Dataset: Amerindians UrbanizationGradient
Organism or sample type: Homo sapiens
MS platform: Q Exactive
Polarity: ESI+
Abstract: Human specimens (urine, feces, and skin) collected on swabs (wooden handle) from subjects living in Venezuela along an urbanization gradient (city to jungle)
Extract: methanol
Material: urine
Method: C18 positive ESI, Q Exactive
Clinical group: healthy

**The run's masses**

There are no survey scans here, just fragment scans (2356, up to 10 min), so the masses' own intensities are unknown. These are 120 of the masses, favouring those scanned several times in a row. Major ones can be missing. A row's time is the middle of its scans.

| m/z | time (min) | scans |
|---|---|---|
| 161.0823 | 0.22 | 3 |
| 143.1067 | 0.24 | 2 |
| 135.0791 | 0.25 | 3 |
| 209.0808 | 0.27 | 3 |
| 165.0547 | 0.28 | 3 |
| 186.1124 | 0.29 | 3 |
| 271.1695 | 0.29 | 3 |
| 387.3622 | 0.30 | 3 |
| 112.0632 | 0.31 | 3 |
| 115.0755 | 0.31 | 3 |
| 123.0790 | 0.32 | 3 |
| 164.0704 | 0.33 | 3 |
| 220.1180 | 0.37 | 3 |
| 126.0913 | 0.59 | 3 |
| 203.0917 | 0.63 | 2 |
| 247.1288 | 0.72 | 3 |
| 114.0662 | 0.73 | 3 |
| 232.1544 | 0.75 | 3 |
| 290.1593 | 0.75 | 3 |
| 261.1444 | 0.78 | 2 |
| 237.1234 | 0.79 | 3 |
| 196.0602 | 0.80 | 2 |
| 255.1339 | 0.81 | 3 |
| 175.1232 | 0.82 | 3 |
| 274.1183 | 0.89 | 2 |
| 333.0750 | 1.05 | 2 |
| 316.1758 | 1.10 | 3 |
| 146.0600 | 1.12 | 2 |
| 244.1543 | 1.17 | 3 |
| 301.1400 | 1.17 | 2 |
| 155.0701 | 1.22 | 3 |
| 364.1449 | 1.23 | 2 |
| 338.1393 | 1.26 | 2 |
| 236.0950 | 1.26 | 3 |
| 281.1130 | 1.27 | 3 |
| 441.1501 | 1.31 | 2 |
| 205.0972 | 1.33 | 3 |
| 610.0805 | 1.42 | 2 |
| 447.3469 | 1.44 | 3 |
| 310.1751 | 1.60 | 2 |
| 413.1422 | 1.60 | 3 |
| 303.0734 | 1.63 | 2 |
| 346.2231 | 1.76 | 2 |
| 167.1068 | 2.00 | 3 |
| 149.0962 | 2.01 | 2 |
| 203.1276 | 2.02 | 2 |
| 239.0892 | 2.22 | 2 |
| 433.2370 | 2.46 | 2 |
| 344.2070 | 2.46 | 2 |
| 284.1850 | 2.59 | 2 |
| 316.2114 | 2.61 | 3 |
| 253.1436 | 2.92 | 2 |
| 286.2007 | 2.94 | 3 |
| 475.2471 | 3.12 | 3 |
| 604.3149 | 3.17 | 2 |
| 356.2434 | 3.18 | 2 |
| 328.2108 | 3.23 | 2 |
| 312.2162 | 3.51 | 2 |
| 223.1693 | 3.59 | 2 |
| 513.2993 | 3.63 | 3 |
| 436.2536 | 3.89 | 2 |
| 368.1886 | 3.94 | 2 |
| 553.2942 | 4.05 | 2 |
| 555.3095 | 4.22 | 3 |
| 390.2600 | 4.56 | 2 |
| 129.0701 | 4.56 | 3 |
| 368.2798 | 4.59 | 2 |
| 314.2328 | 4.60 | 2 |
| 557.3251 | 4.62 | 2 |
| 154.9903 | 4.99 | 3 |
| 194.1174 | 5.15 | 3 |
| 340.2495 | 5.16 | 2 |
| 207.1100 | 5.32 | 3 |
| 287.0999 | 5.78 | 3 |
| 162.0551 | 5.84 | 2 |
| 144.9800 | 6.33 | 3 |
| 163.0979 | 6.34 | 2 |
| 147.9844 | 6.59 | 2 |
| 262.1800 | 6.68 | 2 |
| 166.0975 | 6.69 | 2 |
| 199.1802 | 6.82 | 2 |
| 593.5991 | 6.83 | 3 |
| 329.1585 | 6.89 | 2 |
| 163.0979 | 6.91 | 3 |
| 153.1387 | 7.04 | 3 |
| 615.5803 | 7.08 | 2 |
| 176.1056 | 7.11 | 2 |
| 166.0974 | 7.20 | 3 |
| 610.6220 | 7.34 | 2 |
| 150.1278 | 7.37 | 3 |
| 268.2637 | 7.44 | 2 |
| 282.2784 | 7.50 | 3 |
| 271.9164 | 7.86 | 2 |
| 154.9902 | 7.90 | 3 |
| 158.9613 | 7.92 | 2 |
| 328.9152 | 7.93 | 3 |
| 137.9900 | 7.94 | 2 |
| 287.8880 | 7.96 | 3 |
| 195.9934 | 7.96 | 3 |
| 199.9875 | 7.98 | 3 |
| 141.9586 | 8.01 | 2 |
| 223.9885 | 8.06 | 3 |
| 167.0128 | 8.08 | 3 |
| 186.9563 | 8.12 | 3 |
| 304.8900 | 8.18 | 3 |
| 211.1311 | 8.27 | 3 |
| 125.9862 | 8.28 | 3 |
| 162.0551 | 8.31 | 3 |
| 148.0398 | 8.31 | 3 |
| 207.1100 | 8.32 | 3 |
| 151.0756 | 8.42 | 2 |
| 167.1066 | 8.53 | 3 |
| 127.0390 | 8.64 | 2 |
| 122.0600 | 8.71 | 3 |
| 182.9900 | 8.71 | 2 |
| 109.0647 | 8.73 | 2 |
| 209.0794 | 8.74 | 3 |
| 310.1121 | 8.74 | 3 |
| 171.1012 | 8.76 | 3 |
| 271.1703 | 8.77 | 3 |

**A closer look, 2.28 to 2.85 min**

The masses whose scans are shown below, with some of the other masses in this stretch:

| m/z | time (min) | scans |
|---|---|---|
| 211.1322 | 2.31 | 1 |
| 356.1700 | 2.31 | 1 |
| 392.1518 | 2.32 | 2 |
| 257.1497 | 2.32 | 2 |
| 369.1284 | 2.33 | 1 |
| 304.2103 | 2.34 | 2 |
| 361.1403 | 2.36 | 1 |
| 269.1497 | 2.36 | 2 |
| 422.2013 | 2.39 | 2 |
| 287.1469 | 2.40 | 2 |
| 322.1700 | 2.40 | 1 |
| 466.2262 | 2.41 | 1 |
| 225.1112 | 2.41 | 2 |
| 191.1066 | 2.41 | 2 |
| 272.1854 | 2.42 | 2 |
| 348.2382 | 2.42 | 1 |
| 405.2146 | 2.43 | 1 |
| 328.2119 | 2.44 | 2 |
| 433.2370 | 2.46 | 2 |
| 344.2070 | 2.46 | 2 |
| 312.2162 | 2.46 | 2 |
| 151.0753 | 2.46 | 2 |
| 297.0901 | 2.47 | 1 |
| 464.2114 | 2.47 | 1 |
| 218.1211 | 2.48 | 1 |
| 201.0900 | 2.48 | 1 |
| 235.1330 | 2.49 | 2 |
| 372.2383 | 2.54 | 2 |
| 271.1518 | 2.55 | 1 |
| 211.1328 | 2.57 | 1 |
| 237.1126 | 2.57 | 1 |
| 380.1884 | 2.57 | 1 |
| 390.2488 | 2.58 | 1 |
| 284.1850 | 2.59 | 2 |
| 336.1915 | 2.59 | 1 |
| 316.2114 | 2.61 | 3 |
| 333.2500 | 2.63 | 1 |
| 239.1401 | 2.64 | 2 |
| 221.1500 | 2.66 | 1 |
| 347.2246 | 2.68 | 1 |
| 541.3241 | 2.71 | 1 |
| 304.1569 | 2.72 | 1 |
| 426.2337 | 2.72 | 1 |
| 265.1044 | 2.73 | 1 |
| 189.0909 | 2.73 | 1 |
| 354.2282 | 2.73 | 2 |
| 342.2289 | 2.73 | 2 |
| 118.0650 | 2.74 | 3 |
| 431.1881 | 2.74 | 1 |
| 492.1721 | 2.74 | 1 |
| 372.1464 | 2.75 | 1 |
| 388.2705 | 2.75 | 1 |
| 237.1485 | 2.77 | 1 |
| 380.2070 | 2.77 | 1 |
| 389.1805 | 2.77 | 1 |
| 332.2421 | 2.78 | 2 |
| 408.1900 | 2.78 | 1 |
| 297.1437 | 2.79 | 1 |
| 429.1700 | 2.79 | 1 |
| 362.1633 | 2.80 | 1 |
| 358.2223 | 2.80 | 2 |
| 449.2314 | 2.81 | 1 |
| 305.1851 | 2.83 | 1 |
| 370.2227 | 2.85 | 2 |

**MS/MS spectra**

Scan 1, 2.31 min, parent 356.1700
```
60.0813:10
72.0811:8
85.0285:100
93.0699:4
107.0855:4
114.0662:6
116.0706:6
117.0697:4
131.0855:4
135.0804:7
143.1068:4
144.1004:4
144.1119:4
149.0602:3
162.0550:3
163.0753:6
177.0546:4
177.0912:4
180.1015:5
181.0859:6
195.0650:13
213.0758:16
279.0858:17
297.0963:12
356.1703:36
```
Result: The ion is C17H26NO7+.
Assigned peaks: 60.0813 = C3H10N+; 72.0811 = C4H10N+; 85.0285 = C4H5O2+; 107.0855 = C8H11+; 116.0706 = C5H10NO2+; 135.0804 = C9H11O+; 143.1068 = C8H15O2+; 163.0753 = C10H11O2+; 177.0912 = C11H13O2+; 180.1015 = C10H14NO2+; 181.0859 = C10H13O3+; 195.0650 = C10H11O4+; 213.0758 = C10H13O5+; 279.0858 = C14H15O6+; 297.0963 = C14H17O7+ (loss of C3H9N); 356.1703 = precursor

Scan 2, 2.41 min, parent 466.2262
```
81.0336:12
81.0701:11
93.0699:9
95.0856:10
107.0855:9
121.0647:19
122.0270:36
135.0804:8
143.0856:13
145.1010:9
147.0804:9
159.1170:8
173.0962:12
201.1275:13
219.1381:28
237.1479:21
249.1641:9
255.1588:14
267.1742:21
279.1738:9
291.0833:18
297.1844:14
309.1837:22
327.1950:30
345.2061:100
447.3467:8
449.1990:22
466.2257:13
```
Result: C24H36NO6S+; most likely C24H35NO6S as [M+H]+. No structure assigned.
Assigned peaks: 81.0336 = C5H5O+; 81.0701 = C6H9+; 93.0699 = C7H9+; 95.0856 = C7H11+; 107.0855 = C8H11+; 121.0647 = C8H9O+; 122.0270 = C3H8NO2S+; 135.0804 = C9H11O+; 143.0856 = C11H11+; 145.1010 = C11H13+; 147.0804 = C10H11O+; 159.1170 = C12H15+; 173.0962 = C12H13O+; 201.1275 = C14H17O+; 219.1381 = C14H19O2+; 237.1479 = C14H21O3+; 249.1641 = C19H21+; 255.1588 = C14H23O4+; 267.1742 = C19H23O+; 279.1738 = C20H23O+; 297.1844 = C20H25O2+; 309.1837 = C21H25O2+; 327.1950 = C21H27O3+; 345.2061 = C21H29O4+; 449.1990 = C24H33O6S+ (loss of NH3); 466.2257 = precursor

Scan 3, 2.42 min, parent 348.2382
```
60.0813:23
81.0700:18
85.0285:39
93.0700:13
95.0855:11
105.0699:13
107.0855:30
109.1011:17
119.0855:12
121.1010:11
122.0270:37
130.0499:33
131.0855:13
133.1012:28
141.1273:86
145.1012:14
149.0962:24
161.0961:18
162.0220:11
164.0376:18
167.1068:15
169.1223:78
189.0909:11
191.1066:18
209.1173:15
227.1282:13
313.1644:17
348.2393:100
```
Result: [M+H]+ of CAR 10:0;O2, C17H33NO6 (rule-based lipid annotation).
Assigned peaks: 60.0813 = C3H10N+; 81.0700 = C6H9+; 85.0285 = C4H5O2+; 93.0700 = C7H9+; 95.0855 = C7H11+; 105.0699 = C8H9+; 107.0855 = C8H11+; 109.1011 = C8H13+; 119.0855 = C9H11+; 121.1010 = C9H13+; 130.0499 = C5H8NO3+; 131.0855 = C10H11+; 133.1012 = C10H13+; 141.1273 = C9H17O+; 145.1012 = C11H13+; 149.0962 = C10H13O+; 161.0961 = C11H13O+; 167.1068 = C10H15O2+; 169.1223 = C10H17O2+; 189.0909 = C12H13O2+; 191.1066 = C12H15O2+; 348.2393 = precursor

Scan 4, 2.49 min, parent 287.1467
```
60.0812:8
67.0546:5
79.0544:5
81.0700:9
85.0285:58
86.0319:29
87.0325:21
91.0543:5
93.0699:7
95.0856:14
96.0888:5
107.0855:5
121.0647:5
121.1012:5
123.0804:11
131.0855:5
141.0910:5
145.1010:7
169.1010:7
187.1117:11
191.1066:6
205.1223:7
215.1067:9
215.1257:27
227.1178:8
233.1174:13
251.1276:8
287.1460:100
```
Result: C12H24NaO6+; most likely C12H24O6 as [M+Na]+. No structure assigned.
Assigned peaks: 67.0546 = C5H7+; 79.0544 = C6H7+; 81.0700 = C6H9+; 85.0285 = C4H5O2+; 91.0543 = C7H7+; 93.0699 = C7H9+; 95.0856 = C7H11+; 107.0855 = C8H11+; 121.0647 = C8H9O+; 121.1012 = C9H13+; 123.0804 = C8H11O+; 131.0855 = C10H11+; 141.0910 = C8H13O2+; 145.1010 = C11H13+; 191.1066 = C12H15O2+; 215.1257 = C9H20NaO4+ (loss of C3H4O2); 287.1460 = precursor
Candidates for C12H24O6 [M+Na]+, with the chance of each: 0.11 3-[2-[2-(2-propoxyethoxy)ethoxy]ethoxy]propanoic acid, CCCOCCOCCOCCOCCC(=O)O; 0.04 2-hexoxy-6-(hydroxymethyl)oxane-3,4,5-triol, CCCCCCOC1OC(CO)C(O)C(O)C1O; 0.85 none of these

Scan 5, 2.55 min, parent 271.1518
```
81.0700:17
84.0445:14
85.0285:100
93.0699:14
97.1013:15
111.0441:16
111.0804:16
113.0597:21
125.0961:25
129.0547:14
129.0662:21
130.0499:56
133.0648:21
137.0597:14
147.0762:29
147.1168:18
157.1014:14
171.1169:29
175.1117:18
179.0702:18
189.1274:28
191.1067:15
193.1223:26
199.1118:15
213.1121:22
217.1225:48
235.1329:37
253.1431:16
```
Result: C12H24NaO5+; most likely C12H24O5 as [M+Na]+. No structure assigned. This ion alone may not settle the call.
Assigned peaks: 81.0700 = C6H9+; 85.0285 = C4H5O2+; 93.0699 = C7H9+; 97.1013 = C7H13+; 111.0441 = C6H7O2+; 111.0804 = C7H11O+; 113.0597 = C6H9O2+; 125.0961 = C8H13O+; 129.0547 = C6H9O3+; 133.0648 = C9H9O+; 137.0597 = C8H9O2+; 147.1168 = C11H15+; 175.1117 = C12H15O+; 193.1223 = C12H17O2+

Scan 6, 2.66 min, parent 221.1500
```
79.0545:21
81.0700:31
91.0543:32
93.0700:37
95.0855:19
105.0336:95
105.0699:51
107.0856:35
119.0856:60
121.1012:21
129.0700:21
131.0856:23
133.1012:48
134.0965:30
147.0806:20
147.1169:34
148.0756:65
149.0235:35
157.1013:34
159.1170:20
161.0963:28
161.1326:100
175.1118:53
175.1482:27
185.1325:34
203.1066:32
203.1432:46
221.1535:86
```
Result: Fragments with one fitting formula: 95.0855 C7H11+, 81.0700 C6H9+. No confident formula. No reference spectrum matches.

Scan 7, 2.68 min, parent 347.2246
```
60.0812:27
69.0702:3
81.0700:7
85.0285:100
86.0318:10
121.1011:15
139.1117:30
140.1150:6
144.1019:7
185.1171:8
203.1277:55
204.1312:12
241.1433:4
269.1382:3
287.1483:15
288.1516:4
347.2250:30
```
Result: Ion formula probably C17H32NO6+. What was isolated is the M+1 isotope of that ion.

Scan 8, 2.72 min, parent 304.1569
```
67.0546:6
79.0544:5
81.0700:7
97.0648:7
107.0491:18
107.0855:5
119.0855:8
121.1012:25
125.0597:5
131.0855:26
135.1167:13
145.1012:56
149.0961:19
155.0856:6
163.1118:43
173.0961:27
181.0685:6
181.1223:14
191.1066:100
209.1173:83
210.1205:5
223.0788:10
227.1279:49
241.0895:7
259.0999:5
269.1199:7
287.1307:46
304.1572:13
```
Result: Ion formula probably C14H26NO4S+. This scan alone may not settle the call.
Assigned peaks: 67.0546 = C5H7+; 79.0544 = C6H7+; 81.0700 = C6H9+; 97.0648 = C6H9O+; 107.0491 = C7H7O+; 107.0855 = C8H11+; 119.0855 = C9H11+; 121.1012 = C9H13+; 125.0597 = C7H9O2+; 131.0855 = C10H11+; 135.1167 = C10H15+; 145.1012 = C11H13+; 149.0961 = C10H13O+; 155.0856 = C12H11+; 163.1118 = C11H15O+; 173.0961 = C12H13O+; 181.1223 = C11H17O2+; 191.1066 = C12H15O2+; 209.1173 = C12H17O3+; 223.0788 = C12H15O2S+; 227.1279 = C12H19O4+ (loss of C2H7NS); 241.0895 = C12H17O3S+; 259.0999 = C12H19O4S+ (loss of C2H7N); 269.1199 = C14H21O3S+ (loss of H2O + NH3); 287.1307 = C14H23O4S+ (loss of NH3); 304.1572 = precursor

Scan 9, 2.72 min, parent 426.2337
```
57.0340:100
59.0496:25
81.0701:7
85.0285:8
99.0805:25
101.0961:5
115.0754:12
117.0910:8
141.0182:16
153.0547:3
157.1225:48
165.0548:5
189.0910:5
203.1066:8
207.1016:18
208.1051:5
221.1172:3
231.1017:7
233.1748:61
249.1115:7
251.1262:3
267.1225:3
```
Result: C18H36NO10+; most likely C18H32O10 as [M+NH4]+. No structure assigned.
Assigned peaks: 57.0340 = C3H5O+; 59.0496 = C3H7O+; 81.0701 = C6H9+; 85.0285 = C4H5O2+; 99.0805 = C6H11O+; 101.0961 = C6H13O+; 115.0754 = C6H11O2+; 117.0910 = C6H13O2+; 141.0182 = C6H5O4+; 157.1225 = C9H17O2+; 165.0548 = C9H9O3+; 189.0910 = C12H13O2+; 203.1066 = C13H15O2+; 207.1016 = C12H15O3+; 231.1017 = C14H15O3+; 233.1748 = C12H25O4+

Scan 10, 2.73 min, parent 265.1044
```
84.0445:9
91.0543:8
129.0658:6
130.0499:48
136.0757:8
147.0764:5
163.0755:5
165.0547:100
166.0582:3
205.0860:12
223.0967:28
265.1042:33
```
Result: C12H18NaO5+; most likely C12H18O5 as [M+Na]+. No structure assigned.
Assigned peaks: 91.0543 = C7H7+; 163.0755 = C10H11O2+; 165.0547 = C9H9O3+; 205.0860 = C12H13O3+; 223.0967 = C12H15O4+; 265.1042 = precursor

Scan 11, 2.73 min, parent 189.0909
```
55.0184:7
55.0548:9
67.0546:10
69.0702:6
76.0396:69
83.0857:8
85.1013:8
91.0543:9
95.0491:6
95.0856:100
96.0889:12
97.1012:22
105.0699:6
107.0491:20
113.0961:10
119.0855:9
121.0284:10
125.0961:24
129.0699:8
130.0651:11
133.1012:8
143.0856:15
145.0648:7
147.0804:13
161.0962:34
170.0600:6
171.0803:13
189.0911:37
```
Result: The ion is C12H13O2+.

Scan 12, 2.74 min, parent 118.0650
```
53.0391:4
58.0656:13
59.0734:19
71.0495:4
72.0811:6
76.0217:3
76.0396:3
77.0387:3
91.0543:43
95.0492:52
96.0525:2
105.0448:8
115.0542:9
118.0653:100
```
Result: The ion is C8H8N+.

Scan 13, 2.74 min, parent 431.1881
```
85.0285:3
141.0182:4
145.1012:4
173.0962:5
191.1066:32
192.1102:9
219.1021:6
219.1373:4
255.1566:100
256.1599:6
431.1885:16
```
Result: Comes out with scan 9, and together they fit one molecule, C18H32O10, as [M+NH4]+ there and [M+Na]+ here. So this ion is probably C18H32NaO10+.
Assigned peaks: 141.0182 = C6H5O4+; 173.0962 = C12H13O+; 191.1066 = C12H15O2+; 219.1021 = C13H15O3+; 255.1566 = C12H24NaO4+; 431.1885 = precursor

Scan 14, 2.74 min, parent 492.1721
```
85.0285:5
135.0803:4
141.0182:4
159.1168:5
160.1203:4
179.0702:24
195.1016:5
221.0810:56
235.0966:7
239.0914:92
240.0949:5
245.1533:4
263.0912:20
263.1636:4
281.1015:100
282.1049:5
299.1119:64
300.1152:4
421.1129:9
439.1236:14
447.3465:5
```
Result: C20H30NO13+; most likely C20H26O13 as [M+NH4]+. No structure assigned.
Assigned peaks: 85.0285 = C4H5O2+; 159.1168 = C12H15+; 179.0702 = C10H11O3+; 195.1016 = C11H15O3+; 221.0810 = C12H13O4+; 235.0966 = C13H15O4+; 239.0914 = C12H15O5+; 263.0912 = C14H15O5+; 281.1015 = C14H17O6+; 299.1119 = C14H19O7+; 421.1129 = C20H21O10+; 439.1236 = C20H23O11+ (loss of 2 H2O + NH3)

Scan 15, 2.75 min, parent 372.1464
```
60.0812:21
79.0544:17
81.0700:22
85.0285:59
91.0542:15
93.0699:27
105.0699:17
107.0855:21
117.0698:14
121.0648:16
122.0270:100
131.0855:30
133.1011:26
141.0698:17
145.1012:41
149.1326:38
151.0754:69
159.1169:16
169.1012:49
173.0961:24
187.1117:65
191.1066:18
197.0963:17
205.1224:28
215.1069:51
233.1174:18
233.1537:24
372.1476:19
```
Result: C17H26NO6S+; most likely C17H25NO6S as [M+H]+. No structure assigned.
Assigned peaks: 60.0812 = C3H10N+; 79.0544 = C6H7+; 81.0700 = C6H9+; 85.0285 = C4H5O2+; 91.0542 = C7H7+; 93.0699 = C7H9+; 105.0699 = C8H9+; 107.0855 = C8H11+; 117.0698 = C9H9+; 121.0648 = C8H9O+; 122.0270 = C3H8NO2S+; 131.0855 = C10H11+; 133.1011 = C10H13+; 141.0698 = C11H9+; 145.1012 = C11H13+; 149.1326 = C11H17+; 151.0754 = C9H11O2+; 159.1169 = C12H15+; 169.1012 = C13H13+; 173.0961 = C12H13O+; 187.1117 = C13H15O+; 191.1066 = C12H15O2+; 197.0963 = C14H13O+; 205.1224 = C13H17O2+; 215.1069 = C14H15O2+; 233.1174 = C14H17O3+; 233.1537 = C15H21O2+; 372.1476 = precursor

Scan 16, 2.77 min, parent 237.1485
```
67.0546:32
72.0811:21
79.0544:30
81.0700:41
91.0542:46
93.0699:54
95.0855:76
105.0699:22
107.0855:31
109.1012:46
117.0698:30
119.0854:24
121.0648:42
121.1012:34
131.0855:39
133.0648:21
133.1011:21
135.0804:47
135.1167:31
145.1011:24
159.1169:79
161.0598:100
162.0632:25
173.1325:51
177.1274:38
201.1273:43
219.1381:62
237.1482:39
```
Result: The ion is C14H21O3+.
Assigned peaks: 67.0546 = C5H7+; 79.0544 = C6H7+; 81.0700 = C6H9+; 91.0542 = C7H7+; 93.0699 = C7H9+; 95.0855 = C7H11+; 105.0699 = C8H9+; 107.0855 = C8H11+; 109.1012 = C8H13+; 117.0698 = C9H9+; 119.0854 = C9H11+; 121.0648 = C8H9O+; 121.1012 = C9H13+; 131.0855 = C10H11+; 133.0648 = C9H9O+; 133.1011 = C10H13+; 135.0804 = C9H11O+; 135.1167 = C10H15+; 145.1011 = C11H13+ (loss of C3H8O3); 159.1169 = C12H15+ (loss of C2H6O3); 173.1325 = C13H17+ (loss of CH2O2 + H2O); 177.1274 = C12H17O+ (loss of C2H4O2); 201.1273 = C14H17O+ (loss of 2 H2O); 219.1381 = C14H19O2+ (loss of H2O); 237.1482 = precursor

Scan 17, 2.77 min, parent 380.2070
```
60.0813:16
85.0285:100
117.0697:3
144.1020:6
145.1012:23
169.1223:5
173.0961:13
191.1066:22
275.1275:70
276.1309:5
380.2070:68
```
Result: C20H30NO6+; most likely C20H29NO6 as [M+H]+. No structure assigned.
Assigned peaks: 60.0813 = C3H10N+; 85.0285 = C4H5O2+; 144.1020 = C7H14NO2+; 145.1012 = C11H13+; 169.1223 = C10H17O2+; 173.0961 = C12H13O+; 191.1066 = C12H15O2+; 275.1275 = C16H19O4+; 380.2070 = precursor
Candidates for C20H29NO6 [M+H]+, with the chance of each: 0.12 CC(Cc1ccc(C(C)C(=O)O)cc1)C(=O)OC(CC(=O)[O-])C[N+](C)(C)C (in silico); 0.06 CC(Cc1ccc(C(C)C(=O)OC(CC(=O)[O-])C[N+](C)(C)C)cc1)C(=O)O (in silico); 0.82 none of these

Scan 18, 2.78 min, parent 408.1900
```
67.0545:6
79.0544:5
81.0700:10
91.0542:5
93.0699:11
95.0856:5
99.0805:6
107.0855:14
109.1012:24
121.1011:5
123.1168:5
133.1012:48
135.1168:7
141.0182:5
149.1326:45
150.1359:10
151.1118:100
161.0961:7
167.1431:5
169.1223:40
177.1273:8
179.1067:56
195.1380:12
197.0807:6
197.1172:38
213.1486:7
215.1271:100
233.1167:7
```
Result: Fragments with one fitting formula: 149.1326 C11H17+, 135.1168 C10H15+, 133.1012 C10H13+, 123.1168 C9H15+, 109.1012 C8H13+, 107.0855 C8H11+, 95.0856 C7H11+, 93.0699 C7H9+, 81.0700 C6H9+, 67.0545 C5H7+. No confident formula. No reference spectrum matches.

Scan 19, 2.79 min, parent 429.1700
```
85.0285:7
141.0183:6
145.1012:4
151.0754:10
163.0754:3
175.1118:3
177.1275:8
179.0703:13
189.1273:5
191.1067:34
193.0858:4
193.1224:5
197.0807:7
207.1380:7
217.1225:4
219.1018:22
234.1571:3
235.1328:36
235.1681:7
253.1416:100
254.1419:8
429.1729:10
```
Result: Ion formula probably C18H30NaO10+. This scan alone may not settle the call.
Assigned peaks: 85.0285 = C4H5O2+; 141.0183 = C6H5O4+; 151.0754 = C9H11O2+; 177.1275 = C12H17O+; 179.0703 = C10H11O3+; 189.1273 = C13H17O+; 191.1067 = C12H15O2+; 193.1224 = C12H17O2+; 197.0807 = C10H13O4+; 207.1380 = C13H19O2+; 219.1018 = C13H15O3+; 235.1328 = C14H19O3+; 253.1416 = C12H22NaO4+; 429.1729 = precursor

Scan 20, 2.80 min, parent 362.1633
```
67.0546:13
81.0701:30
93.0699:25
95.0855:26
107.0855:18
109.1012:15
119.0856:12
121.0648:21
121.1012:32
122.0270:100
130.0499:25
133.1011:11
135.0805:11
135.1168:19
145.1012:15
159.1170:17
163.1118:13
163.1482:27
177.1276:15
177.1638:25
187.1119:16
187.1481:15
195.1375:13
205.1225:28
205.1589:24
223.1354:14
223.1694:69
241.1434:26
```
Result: C16H28NO6S+; most likely C16H27NO6S as [M+H]+. No structure assigned. Class: Carboxylic acids and derivatives.
Assigned peaks: 67.0546 = C5H7+; 81.0701 = C6H9+; 93.0699 = C7H9+; 95.0855 = C7H11+; 107.0855 = C8H11+; 109.1012 = C8H13+; 119.0856 = C9H11+; 121.0648 = C8H9O+; 121.1012 = C9H13+; 122.0270 = C3H8NO2S+; 130.0499 = C5H8NO3+; 133.1011 = C10H13+; 135.0805 = C9H11O+; 135.1168 = C10H15+; 145.1012 = C11H13+; 159.1170 = C12H15+; 163.1118 = C11H15O+; 163.1482 = C12H19+; 177.1276 = C12H17O+; 177.1638 = C13H21+; 187.1119 = C13H15O+; 187.1481 = C14H19+; 195.1375 = C12H19O2+; 205.1225 = C13H17O2+; 205.1589 = C14H21O+; 223.1354 = C10H23O3S+; 223.1694 = C14H23O2+; 241.1434 = C13H21O4+

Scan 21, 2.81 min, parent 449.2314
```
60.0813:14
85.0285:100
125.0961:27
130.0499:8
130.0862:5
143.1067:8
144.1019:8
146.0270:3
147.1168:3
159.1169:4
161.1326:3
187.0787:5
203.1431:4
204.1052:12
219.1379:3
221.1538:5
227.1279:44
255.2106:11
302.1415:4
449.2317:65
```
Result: C20H37N2O7S+; most likely C20H36N2O7S as [M+H]+. No structure assigned.
Assigned peaks: 60.0813 = C3H10N+; 85.0285 = C4H5O2+; 125.0961 = C8H13O+; 130.0499 = C5H8NO3+; 130.0862 = C6H12NO2+; 143.1067 = C8H15O2+; 144.1019 = C7H14NO2+; 187.0787 = C9H15O2S+; 203.1431 = C14H19O+; 204.1052 = C9H18NO2S+; 221.1538 = C14H21O2+; 227.1279 = C12H19O4+; 255.2106 = C19H27+; 449.2317 = precursor
Candidates for C20H36N2O7S [M+H]+, with the chance of each: 0.11 CCCCCC(CC(=O)OC(CC(=O)[O-])C[N+](C)(C)C)SCC(NC(C)=O)C(=O)O (in silico); 0.89 none of these

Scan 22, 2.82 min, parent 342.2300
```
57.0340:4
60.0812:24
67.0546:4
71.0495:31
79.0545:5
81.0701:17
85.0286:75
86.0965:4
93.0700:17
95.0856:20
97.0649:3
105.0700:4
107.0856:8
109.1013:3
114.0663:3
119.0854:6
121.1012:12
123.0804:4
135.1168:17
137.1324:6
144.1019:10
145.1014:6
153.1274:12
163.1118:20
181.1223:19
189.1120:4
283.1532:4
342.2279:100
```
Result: Tentatively the lipid CAR 11:2;O (C18H31NO5, [M+H]+).
Assigned peaks: 57.0340 = C3H5O+; 60.0812 = C3H10N+; 67.0546 = C5H7+; 71.0495 = C4H7O+; 79.0545 = C6H7+; 81.0701 = C6H9+; 85.0286 = C4H5O2+; 86.0965 = C5H12N+; 93.0700 = C7H9+; 95.0856 = C7H11+; 97.0649 = C6H9O+; 105.0700 = C8H9+; 107.0856 = C8H11+; 109.1013 = C8H13+; 119.0854 = C9H11+; 121.1012 = C9H13+; 123.0804 = C8H11O+; 135.1168 = C10H15+; 137.1324 = C10H17+; 144.1019 = C7H14NO2+; 145.1014 = C11H13+; 153.1274 = C10H17O+; 163.1118 = C11H15O+; 181.1223 = C11H17O2+; 189.1120 = C9H17O4+; 283.1532 = C15H23O5+ (loss of C3H9N); 342.2279 = precursor

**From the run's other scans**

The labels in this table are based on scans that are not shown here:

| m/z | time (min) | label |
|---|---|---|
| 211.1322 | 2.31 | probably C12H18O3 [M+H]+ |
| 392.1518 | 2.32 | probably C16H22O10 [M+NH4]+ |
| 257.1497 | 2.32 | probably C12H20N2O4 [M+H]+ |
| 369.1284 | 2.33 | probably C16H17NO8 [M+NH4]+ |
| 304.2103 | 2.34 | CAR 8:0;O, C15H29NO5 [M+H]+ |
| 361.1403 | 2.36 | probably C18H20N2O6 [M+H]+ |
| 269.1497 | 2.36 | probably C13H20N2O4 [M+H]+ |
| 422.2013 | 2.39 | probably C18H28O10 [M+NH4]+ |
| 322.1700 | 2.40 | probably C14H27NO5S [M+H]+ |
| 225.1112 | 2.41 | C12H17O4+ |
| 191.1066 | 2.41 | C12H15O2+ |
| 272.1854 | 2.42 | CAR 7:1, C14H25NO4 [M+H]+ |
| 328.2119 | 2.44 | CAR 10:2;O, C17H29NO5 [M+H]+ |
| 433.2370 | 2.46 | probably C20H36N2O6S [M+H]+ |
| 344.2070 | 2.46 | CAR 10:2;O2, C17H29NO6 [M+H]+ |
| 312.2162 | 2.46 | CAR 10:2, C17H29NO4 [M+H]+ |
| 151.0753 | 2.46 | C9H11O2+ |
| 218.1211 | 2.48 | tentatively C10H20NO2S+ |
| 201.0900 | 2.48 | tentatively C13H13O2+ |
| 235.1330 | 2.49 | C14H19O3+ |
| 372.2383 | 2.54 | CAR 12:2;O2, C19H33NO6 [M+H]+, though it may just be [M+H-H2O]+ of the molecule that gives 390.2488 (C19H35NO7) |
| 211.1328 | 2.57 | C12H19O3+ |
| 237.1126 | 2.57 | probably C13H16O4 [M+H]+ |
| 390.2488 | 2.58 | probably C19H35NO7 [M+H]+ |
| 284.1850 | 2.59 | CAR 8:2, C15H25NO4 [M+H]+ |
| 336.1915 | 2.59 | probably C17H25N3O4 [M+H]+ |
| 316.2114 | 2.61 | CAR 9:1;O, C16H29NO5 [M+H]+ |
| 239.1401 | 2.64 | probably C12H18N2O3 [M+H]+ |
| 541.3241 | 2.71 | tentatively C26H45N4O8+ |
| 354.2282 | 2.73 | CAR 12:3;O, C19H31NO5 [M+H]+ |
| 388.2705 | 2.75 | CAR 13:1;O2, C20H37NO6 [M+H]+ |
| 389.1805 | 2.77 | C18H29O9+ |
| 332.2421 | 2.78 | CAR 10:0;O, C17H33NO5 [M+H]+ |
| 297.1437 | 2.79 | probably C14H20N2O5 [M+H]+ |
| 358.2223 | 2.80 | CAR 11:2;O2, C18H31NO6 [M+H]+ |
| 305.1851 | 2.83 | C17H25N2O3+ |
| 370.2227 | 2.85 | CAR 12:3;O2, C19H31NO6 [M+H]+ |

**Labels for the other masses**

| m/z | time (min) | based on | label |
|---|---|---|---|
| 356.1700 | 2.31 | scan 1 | C17H26NO7+ |
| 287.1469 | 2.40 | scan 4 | probably C12H24O6 [M+Na]+ |
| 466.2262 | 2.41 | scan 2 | probably C24H35NO6S [M+H]+ |
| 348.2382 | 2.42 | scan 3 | CAR 10:0;O2, C17H33NO6 [M+H]+ |
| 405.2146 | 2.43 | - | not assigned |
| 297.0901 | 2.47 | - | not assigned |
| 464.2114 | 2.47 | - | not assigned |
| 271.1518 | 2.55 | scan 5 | probably C12H24O5 [M+Na]+ |
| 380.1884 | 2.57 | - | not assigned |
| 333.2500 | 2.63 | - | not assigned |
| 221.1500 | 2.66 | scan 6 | not assigned |
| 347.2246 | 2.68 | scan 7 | perhaps an isotope peak of C17H32NO6+ |
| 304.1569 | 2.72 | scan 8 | tentatively C14H26NO4S+ |
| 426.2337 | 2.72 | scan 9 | probably C18H32O10 [M+NH4]+ |
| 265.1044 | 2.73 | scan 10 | probably C12H18O5 [M+Na]+ |
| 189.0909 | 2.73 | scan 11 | probably C12H13O2+ |
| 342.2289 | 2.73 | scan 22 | tentatively CAR 11:2;O, C18H31NO5 [M+H]+ |
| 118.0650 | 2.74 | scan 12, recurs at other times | probably C8H8N+ (perhaps background, or a peak's tail) |
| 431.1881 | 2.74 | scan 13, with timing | probably [M+Na]+ of the molecule that gives 426.2337 (C18H32O10) |
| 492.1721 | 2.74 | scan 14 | probably C20H26O13 [M+NH4]+ |
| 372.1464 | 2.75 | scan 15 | probably C17H25NO6S [M+H]+ |
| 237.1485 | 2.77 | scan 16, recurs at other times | C14H21O3+ (perhaps background, or a peak's tail) |
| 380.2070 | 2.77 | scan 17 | probably C20H29NO6 [M+H]+ |
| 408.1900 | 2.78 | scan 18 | not assigned |
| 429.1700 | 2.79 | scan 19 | tentatively C18H30NaO10+ |
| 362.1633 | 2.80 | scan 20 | probably C16H27NO6S [M+H]+ |
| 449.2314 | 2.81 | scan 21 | probably C20H36N2O7S [M+H]+ |

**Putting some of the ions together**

- At 2.72 min, 2 masses probably come from one molecule, C18H32O10: 426.2337 [M+NH4]+ and 431.1881 [M+Na]+.